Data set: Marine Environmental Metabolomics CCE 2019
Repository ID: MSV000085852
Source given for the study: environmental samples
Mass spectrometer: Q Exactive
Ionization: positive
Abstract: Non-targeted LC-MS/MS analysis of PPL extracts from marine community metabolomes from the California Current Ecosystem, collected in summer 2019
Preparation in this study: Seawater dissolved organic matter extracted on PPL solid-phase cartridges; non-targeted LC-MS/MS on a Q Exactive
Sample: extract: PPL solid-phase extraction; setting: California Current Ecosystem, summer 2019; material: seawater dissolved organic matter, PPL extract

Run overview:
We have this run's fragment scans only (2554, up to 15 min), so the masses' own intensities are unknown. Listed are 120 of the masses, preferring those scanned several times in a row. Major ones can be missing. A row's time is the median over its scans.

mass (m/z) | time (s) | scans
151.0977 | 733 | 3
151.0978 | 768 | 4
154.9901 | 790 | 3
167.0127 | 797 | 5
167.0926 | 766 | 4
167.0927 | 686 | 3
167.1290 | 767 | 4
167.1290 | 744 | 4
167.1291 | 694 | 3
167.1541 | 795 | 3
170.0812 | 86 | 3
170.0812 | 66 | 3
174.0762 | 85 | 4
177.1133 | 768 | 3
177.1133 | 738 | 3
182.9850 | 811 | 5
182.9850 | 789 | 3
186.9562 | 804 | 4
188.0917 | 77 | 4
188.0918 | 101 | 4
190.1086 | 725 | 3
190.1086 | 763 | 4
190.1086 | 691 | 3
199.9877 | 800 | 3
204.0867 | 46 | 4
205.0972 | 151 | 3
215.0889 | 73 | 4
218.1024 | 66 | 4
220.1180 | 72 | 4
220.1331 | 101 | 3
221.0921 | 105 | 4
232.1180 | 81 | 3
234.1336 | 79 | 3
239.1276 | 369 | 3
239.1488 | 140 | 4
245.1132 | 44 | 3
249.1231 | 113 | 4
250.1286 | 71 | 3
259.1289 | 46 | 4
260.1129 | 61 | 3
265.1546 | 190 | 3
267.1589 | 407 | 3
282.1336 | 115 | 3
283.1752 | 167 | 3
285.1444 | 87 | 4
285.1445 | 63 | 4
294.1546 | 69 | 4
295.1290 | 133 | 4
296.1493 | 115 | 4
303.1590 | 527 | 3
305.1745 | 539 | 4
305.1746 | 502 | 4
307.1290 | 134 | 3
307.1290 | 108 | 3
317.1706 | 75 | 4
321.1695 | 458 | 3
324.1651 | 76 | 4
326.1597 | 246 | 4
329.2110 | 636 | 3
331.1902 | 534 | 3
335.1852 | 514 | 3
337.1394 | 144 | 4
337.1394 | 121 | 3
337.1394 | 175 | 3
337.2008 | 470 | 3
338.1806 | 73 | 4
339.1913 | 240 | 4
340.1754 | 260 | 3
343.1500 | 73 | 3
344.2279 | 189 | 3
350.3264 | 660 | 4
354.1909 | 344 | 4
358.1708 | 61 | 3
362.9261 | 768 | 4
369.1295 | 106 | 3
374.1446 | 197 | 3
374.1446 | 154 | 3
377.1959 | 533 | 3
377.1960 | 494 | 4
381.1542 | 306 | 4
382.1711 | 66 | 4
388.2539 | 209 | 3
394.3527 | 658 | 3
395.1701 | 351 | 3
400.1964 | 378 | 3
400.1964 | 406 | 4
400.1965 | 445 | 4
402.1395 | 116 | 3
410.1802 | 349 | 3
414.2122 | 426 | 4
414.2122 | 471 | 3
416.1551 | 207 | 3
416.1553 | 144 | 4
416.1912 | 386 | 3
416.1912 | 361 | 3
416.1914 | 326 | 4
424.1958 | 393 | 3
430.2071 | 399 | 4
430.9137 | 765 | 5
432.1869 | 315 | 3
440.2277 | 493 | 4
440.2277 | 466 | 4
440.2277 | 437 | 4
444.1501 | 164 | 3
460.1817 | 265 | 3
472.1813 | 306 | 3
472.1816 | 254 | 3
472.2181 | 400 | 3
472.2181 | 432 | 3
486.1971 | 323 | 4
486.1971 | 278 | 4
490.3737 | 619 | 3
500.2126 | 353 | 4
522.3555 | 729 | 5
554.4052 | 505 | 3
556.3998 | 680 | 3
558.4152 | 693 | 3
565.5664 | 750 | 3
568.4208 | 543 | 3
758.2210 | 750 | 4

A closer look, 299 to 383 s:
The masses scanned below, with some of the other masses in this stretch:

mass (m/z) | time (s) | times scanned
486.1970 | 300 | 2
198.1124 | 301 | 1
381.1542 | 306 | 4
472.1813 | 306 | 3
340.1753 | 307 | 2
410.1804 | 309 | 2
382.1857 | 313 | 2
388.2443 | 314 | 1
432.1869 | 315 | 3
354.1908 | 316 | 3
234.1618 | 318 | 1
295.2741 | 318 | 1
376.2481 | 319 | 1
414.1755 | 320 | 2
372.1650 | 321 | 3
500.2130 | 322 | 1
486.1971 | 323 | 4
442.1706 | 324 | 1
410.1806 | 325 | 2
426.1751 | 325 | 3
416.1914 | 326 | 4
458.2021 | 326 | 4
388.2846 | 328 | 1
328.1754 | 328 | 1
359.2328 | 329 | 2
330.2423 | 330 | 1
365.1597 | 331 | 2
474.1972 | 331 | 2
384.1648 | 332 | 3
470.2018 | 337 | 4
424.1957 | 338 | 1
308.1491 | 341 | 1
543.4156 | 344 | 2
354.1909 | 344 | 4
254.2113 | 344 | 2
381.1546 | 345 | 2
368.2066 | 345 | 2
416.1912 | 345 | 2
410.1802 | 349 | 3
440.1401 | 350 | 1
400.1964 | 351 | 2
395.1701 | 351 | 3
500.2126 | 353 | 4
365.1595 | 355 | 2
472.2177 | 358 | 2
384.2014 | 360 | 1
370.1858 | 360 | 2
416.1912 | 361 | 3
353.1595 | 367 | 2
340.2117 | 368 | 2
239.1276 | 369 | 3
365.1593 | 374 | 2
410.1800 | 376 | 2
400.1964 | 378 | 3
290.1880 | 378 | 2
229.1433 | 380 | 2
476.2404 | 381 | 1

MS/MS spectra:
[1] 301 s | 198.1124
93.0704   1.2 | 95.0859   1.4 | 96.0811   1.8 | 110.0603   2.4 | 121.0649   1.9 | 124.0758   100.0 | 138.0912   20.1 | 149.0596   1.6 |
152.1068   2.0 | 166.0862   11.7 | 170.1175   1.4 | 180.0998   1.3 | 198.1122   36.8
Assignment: Likely formula C10H15NO3 ([M+H]+, ion C10H16NO3+).
Annotated peaks: 198.1122 C10H16NO3+ (precursor); 166.0862 C9H12NO2+ loss of CH4O; 138.0912 C8H12NO+ loss of C2H4O2; 124.0758 C7H10NO+ loss of C3H6O2

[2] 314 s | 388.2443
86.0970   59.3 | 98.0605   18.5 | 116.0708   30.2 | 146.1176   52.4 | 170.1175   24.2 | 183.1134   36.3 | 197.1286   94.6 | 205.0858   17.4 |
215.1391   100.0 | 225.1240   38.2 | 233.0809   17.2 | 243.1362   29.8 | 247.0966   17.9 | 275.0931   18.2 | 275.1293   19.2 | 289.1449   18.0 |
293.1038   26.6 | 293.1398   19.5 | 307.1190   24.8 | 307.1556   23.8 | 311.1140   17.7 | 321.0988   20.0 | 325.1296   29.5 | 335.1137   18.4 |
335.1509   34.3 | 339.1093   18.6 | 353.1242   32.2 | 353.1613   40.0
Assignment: Formula candidates: C18H34N3O6+, score 0.21. Small ions: 146.1176 C7H16NO2+, 116.0708 C5H10NO2+, 98.0605 C5H8NO+, 86.0970 C5H12N+. Possible markers: 86.0970 (leucine or isoleucine immonium).

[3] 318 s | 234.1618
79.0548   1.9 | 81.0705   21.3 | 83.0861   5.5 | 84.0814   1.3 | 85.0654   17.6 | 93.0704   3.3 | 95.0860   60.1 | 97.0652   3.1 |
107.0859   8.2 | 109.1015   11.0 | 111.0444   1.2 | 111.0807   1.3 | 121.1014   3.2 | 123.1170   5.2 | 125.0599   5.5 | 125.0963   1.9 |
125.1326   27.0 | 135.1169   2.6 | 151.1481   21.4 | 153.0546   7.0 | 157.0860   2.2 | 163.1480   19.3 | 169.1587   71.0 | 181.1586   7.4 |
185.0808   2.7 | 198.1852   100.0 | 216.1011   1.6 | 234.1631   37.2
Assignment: Neutral losses: HCl to 198.1852. Small ions: 125.1326 C9H17+, 123.1170 C9H15+, 109.1015 C8H13+, 107.0859 C8H11+, 95.0860 C7H11+, 85.0654 C5H9O+, 83.0861 C6H11+, 81.0705 C6H9+.

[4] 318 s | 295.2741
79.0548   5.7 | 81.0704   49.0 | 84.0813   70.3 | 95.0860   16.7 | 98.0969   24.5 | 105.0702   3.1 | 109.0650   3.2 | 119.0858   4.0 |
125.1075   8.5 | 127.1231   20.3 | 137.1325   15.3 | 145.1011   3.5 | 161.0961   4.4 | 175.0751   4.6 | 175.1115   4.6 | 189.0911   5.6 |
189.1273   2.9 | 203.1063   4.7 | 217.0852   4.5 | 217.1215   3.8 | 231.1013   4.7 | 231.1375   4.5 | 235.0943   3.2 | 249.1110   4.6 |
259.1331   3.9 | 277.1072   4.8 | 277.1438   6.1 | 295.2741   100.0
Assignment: Best ion formula, uncertain: C18H35N2O+.
Annotated peaks: 295.2741 C18H35N2O+ (precursor); 161.0961 C11H13O+; 137.1325 C10H17+; 127.1231 C7H15N2+; 125.1075 C7H13N2+; 119.0858 C9H11+; 109.0650 C7H9O+; 105.0702 C8H9+; 98.0969 C6H12N+; 95.0860 C7H11+; 84.0813 C5H10N+; 81.0704 C6H9+; 79.0548 C6H7+

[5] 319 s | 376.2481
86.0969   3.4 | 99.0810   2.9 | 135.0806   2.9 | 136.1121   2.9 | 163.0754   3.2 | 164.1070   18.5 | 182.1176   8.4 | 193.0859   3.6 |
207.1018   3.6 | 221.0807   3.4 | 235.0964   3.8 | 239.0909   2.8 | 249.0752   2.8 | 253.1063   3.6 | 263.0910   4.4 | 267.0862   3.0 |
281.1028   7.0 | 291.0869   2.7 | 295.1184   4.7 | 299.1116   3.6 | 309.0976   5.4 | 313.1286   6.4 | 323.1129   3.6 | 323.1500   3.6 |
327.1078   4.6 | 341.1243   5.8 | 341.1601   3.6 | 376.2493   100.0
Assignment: Likely formula C22H33NO4 ([M+H]+, ion C22H34NO4+).

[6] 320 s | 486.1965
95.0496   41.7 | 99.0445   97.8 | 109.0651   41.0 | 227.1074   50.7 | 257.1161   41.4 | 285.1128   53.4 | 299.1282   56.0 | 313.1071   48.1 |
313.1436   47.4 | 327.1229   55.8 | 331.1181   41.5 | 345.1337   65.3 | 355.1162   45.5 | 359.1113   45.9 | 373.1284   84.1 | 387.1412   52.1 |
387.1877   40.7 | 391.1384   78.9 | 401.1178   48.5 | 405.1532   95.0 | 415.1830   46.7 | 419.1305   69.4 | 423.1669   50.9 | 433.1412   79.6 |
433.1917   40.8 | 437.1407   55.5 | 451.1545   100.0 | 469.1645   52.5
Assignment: Likely formula C22H28O11 ([M+NH4]+, ion C22H32NO11+).

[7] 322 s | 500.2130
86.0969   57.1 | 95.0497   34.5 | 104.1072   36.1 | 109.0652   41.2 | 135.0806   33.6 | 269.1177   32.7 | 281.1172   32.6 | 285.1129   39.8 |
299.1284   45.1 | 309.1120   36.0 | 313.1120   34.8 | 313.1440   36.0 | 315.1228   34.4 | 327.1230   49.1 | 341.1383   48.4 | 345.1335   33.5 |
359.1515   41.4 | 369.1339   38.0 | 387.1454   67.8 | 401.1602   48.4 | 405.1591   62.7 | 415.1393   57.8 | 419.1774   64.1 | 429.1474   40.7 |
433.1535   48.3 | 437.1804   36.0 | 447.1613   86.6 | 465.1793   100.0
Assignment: Ion formula C23H34NO11+; adduct and structure open.

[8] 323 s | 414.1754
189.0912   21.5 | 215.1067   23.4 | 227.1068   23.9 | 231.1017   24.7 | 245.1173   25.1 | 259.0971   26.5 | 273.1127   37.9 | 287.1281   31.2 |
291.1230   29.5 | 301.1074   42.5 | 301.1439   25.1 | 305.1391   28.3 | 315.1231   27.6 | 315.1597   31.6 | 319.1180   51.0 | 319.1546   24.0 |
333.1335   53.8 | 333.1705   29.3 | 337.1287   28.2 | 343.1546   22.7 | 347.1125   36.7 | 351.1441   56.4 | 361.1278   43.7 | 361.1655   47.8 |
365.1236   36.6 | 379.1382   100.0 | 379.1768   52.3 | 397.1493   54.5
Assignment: Likely formula C19H24O9 ([M+NH4]+, ion C19H28NO9+).
Annotated peaks: 365.1236 C18H21O8+; 351.1441 C18H23O7+ loss of CH5NO2; 337.1287 C17H21O7+ loss of C2H7NO2; 333.1335 C18H21O6+; 319.1546 C18H23O5+ loss of CH5NO4; 319.1180 C17H19O6+; 315.1231 C18H19O5+; 305.1391 C17H21O5+; 301.1439 C18H21O4+; 301.1074 C17H17O5+; 291.1230 C16H19O5+; 287.1281 C17H19O4+; 273.1127 C16H17O4+; 245.1173 C15H17O3+; 231.1017 C14H15O3+; 227.1068 C15H15O2+; 215.1067 C14H15O2+; 189.0912 C12H13O2+

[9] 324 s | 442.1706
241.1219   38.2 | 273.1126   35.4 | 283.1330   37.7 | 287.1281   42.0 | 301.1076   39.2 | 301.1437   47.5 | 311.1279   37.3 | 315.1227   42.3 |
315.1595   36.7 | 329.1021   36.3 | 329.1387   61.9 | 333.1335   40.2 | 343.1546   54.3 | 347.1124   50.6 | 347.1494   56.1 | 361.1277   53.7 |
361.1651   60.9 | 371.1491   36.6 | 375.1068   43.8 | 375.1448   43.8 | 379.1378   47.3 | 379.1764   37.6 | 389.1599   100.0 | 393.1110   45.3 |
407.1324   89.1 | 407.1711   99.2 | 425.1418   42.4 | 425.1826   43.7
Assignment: Likely formula C20H24O10 ([M+NH4]+, ion C20H28NO10+).

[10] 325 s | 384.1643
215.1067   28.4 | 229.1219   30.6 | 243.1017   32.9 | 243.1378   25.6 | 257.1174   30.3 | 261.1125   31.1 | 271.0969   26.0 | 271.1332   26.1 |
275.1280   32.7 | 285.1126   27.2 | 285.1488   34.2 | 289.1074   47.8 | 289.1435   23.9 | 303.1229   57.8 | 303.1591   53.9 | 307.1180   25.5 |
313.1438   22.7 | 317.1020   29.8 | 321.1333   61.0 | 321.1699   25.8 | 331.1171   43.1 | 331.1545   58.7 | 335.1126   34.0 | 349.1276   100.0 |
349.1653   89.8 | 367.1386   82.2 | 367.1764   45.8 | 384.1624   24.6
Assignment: Likely formula C18H22O8 ([M+NH4]+, ion C18H26NO8+).
Annotated peaks: 384.1624 C18H26NO8+ (precursor); 335.1126 C17H19O7+; 321.1333 C17H21O6+ loss of CH5NO2; 307.1180 C16H19O6+ loss of C2H7NO2; 303.1229 C17H19O5+; 289.1435 C17H21O4+ loss of CH5NO4; 289.1074 C16H17O5+; 285.1126 C17H17O4+; 275.1280 C16H19O4+; 271.1332 C17H19O3+; 271.0969 C16H15O4+; 261.1125 C15H17O4+; 257.1174 C16H17O3+; 243.1378 C16H19O2+; 243.1017 C15H15O3+; 215.1067 C14H15O2+

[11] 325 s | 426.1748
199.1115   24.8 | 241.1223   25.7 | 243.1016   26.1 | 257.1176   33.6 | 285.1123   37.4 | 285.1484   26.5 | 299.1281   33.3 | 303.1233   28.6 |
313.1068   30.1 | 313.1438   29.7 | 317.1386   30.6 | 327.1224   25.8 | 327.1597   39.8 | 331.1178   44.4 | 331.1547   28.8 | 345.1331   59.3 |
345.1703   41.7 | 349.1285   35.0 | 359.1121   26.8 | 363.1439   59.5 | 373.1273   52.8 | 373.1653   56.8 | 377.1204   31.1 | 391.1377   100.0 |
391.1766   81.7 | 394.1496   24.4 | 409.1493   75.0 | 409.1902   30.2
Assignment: Likely formula C20H24O9 ([M+NH4]+, ion C20H28NO9+).

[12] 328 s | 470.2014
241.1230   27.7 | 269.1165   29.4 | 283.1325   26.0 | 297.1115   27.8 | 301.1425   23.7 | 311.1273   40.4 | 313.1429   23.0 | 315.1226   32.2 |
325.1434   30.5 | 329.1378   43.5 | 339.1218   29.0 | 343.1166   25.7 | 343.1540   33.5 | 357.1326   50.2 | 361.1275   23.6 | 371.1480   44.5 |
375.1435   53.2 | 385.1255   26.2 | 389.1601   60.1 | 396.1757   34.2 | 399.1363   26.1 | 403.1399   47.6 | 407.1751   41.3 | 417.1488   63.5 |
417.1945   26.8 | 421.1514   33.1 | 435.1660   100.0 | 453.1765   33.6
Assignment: Likely formula C22H28O10 ([M+NH4]+, ion C22H32NO10+).

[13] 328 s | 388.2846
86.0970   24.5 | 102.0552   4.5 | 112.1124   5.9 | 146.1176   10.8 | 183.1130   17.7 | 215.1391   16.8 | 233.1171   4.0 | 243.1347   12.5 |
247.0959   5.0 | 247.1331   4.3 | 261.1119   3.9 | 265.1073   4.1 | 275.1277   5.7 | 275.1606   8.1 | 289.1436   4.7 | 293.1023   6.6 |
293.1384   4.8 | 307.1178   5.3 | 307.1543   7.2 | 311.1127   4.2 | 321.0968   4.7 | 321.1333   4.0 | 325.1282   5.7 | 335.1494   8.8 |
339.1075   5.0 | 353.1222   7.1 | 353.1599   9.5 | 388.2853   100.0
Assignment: Small ions: 112.1124 C7H14N+, 102.0552 C4H8NO2+, 86.0970 C5H12N+. Possible markers: 86.0970 (leucine or isoleucine immonium).

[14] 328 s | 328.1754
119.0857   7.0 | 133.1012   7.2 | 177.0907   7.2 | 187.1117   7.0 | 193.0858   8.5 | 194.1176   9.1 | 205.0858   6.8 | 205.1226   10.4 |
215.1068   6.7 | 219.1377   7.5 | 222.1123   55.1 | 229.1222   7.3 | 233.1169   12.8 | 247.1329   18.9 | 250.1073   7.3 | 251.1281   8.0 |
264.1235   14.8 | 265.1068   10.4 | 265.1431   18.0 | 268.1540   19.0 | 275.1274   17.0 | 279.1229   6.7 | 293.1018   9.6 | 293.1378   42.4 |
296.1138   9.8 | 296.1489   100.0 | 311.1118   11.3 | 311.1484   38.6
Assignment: Likely formula C16H25NO6 ([M+H]+, ion C16H26NO6+).

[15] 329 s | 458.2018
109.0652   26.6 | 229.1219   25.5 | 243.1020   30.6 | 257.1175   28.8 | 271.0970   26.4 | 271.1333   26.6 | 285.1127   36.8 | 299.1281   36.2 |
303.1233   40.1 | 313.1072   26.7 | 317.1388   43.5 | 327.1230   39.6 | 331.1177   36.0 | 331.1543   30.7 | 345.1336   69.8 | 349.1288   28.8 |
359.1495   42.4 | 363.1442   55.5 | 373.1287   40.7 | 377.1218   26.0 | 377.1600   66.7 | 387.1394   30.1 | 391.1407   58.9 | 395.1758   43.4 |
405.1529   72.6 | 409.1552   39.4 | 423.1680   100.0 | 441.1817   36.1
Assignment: Likely formula C21H28O10 ([M+NH4]+, ion C21H32NO10+).
Annotated peaks: 391.1407 C20H23O8+; 377.1600 C20H25O7+; 373.1287 C20H21O7+; 363.1442 C19H23O7+; 359.1495 C20H23O6+; 349.1288 C18H21O7+; 345.1336 C19H21O6+; 331.1543 C19H23O5+; 327.1230 C19H19O5+; 317.1388 C18H21O5+; 313.1072 C18H17O5+; 299.1281 C18H19O4+; 243.1020 C15H15O3+; 109.0652 C7H9O+

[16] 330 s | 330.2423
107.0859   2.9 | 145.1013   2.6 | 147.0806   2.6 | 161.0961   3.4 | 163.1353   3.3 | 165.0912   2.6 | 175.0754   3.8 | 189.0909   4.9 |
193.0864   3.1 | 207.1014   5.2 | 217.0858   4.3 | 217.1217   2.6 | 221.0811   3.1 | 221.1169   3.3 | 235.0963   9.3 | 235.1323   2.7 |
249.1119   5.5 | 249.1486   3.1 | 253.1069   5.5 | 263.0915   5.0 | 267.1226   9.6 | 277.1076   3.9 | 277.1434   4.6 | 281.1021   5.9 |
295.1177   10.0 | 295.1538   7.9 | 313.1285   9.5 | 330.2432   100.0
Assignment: Small ions: 147.0806 C10H11O+, 107.0859 C8H11+.

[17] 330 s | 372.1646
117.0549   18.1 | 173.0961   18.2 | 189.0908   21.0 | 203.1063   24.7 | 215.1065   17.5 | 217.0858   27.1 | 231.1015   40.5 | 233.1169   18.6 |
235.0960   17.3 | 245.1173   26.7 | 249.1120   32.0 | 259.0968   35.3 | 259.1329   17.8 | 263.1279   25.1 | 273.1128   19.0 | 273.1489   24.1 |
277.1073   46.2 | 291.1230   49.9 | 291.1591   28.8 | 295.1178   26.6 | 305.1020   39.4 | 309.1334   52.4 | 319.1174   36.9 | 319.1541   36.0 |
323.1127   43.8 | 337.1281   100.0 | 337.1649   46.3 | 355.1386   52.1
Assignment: Likely formula C17H22O8 ([M+NH4]+, ion C17H26NO8+).
Annotated peaks: 323.1127 C16H19O7+; 309.1334 C16H21O6+ loss of CH5NO2; 295.1178 C15H19O6+ loss of C2H7NO2; 291.1230 C16H19O5+; 277.1073 C15H17O5+; 273.1128 C16H17O4+; 263.1279 C15H19O4+; 259.1329 C16H19O3+; 259.0968 C15H15O4+; 245.1173 C15H17O3+; 231.1015 C14H15O3+; 215.1065 C14H15O2+; 203.1063 C13H15O2+; 189.0908 C12H13O2+; 173.0961 C12H13O+; 117.0549 C5H9O3+

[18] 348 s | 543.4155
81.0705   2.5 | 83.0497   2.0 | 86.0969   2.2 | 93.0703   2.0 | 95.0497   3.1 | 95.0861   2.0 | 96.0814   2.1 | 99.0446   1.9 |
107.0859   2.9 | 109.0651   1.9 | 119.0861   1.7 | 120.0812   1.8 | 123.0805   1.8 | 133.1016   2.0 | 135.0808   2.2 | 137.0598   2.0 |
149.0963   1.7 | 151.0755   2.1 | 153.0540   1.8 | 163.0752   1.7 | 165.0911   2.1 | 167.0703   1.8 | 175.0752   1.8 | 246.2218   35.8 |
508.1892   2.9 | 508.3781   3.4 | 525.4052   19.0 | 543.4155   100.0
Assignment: Best ion formula, uncertain: C33H55N2O4+. Another ion of the same compound would help confirm this.
Annotated peaks: 543.4155 C33H55N2O4+ (precursor); 246.2218 C17H28N+; 175.0752 C11H11O2+; 167.0703 C9H11O3+; 165.0911 C10H13O2+; 163.0752 C10H11O2+; 151.0755 C9H11O2+; 149.0963 C10H13O+; 137.0598 C8H9O2+; 135.0808 C9H11O+; 123.0805 C8H11O+; 120.0812 C8H10N+; 119.0861 C9H11+; 109.0651 C7H9O+; 107.0859 C8H11+; 99.0446 C5H7O2+; 96.0814 C6H10N+; 95.0861 C7H11+; 95.0497 C6H7O+; 93.0703 C7H9+; 86.0969 C5H12N+; 83.0497 C5H7O+; 81.0705 C6H9+

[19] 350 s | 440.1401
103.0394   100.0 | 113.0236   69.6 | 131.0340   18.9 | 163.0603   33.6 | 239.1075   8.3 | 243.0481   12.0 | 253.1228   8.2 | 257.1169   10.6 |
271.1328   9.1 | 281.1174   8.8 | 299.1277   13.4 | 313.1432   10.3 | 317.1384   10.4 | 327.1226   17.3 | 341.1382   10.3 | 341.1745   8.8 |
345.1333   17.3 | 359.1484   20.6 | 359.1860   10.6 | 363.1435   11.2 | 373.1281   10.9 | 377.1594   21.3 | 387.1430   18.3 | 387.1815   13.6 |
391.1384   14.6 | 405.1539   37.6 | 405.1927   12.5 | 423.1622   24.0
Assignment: Small ions: 113.0236 C5H5O3+, 103.0394 C4H7O3+.

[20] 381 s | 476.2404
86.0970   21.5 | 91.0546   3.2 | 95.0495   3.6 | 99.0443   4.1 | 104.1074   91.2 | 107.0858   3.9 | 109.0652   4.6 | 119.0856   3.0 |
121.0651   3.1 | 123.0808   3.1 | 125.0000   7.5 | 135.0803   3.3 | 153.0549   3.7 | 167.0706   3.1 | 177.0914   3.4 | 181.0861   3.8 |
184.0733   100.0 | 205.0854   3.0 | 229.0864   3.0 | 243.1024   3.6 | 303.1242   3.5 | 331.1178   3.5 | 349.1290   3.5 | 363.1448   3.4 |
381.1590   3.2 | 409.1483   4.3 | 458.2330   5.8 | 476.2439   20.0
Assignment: A weak lead: LPC 14:4;O, C22H38NO8P, [M+H]+.
Annotated peaks: 476.2439 C22H39NO8P+ (precursor); 458.2330 C22H37NO7P+ loss of H2O; 184.0733 C5H15NO4P+; 125.0000 C2H6O4P+; 109.0652 C7H9O+; 104.1074 C5H14NO+; 99.0443 C5H7O2+; 86.0970 C5H12N+

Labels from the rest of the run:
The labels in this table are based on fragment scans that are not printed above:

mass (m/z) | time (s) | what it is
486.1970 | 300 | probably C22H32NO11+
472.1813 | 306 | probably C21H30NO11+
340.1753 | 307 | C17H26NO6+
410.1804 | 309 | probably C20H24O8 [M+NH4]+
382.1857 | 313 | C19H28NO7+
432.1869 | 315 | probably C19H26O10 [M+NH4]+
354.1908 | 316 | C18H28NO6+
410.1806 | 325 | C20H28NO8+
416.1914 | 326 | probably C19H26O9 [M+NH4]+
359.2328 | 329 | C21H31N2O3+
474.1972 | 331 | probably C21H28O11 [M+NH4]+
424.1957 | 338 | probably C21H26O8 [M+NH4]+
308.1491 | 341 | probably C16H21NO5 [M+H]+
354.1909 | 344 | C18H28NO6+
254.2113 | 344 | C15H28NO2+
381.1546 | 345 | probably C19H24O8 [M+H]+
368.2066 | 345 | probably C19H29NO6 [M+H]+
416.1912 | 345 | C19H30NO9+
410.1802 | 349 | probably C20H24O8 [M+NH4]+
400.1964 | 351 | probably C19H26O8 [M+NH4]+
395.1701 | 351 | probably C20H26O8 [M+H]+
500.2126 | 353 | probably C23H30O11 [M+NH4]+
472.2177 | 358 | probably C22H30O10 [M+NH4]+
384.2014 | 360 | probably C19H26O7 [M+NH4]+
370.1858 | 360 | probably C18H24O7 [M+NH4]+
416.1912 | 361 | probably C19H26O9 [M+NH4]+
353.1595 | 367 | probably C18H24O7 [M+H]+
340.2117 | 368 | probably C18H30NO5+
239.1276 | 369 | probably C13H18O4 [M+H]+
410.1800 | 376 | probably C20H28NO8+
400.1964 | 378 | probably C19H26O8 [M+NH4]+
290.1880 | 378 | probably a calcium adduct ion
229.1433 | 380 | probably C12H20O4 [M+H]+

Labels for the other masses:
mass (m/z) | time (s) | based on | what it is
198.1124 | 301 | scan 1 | probably C10H15NO3 [M+H]+
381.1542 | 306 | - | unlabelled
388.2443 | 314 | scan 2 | unlabelled
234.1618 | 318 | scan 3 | unlabelled
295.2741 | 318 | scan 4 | tentatively C18H35N2O+
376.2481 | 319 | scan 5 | probably C22H33NO4 [M+H]+
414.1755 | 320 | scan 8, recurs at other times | probably C19H24O9 [M+NH4]+ (perhaps background, or a peak's tail)
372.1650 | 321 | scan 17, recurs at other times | probably C17H22O8 [M+NH4]+ (perhaps background, or a peak's tail)
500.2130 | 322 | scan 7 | probably C23H34NO11+
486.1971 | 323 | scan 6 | probably C22H28O11 [M+NH4]+
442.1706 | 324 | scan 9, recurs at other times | probably C20H24O10 [M+NH4]+ (perhaps background, or a peak's tail)
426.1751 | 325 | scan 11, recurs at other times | probably C20H24O9 [M+NH4]+ (perhaps background, or a peak's tail)
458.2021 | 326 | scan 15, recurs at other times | probably C21H28O10 [M+NH4]+ (perhaps background, or a peak's tail)
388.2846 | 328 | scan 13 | unlabelled
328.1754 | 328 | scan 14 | probably C16H25NO6 [M+H]+
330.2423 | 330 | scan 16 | unlabelled
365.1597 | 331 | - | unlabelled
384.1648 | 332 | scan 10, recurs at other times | probably C18H22O8 [M+NH4]+ (perhaps background, or a peak's tail)
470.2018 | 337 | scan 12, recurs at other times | probably C22H28O10 [M+NH4]+ (perhaps background, or a peak's tail)
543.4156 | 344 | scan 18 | tentatively C33H55N2O4+
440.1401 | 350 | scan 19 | unlabelled
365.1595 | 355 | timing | probably [M+H-H2O]+ of the molecule that gives 400.1964 (C19H26O8)
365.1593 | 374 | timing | probably [M+H-H2O]+ of the molecule that gives 400.1964 (C19H26O8)
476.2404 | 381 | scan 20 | tentatively LPC 14:4;O, C22H38NO8P [M+H]+

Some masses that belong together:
- At 351 s, 2 masses probably come from one molecule, C19H26O8: 400.1964 [M+NH4]+ and 365.1595 [M+H-H2O]+.
- At 378 s, 2 masses probably come from one molecule, C19H26O8: 400.1964 [M+NH4]+ and 365.1593 [M+H-H2O]+.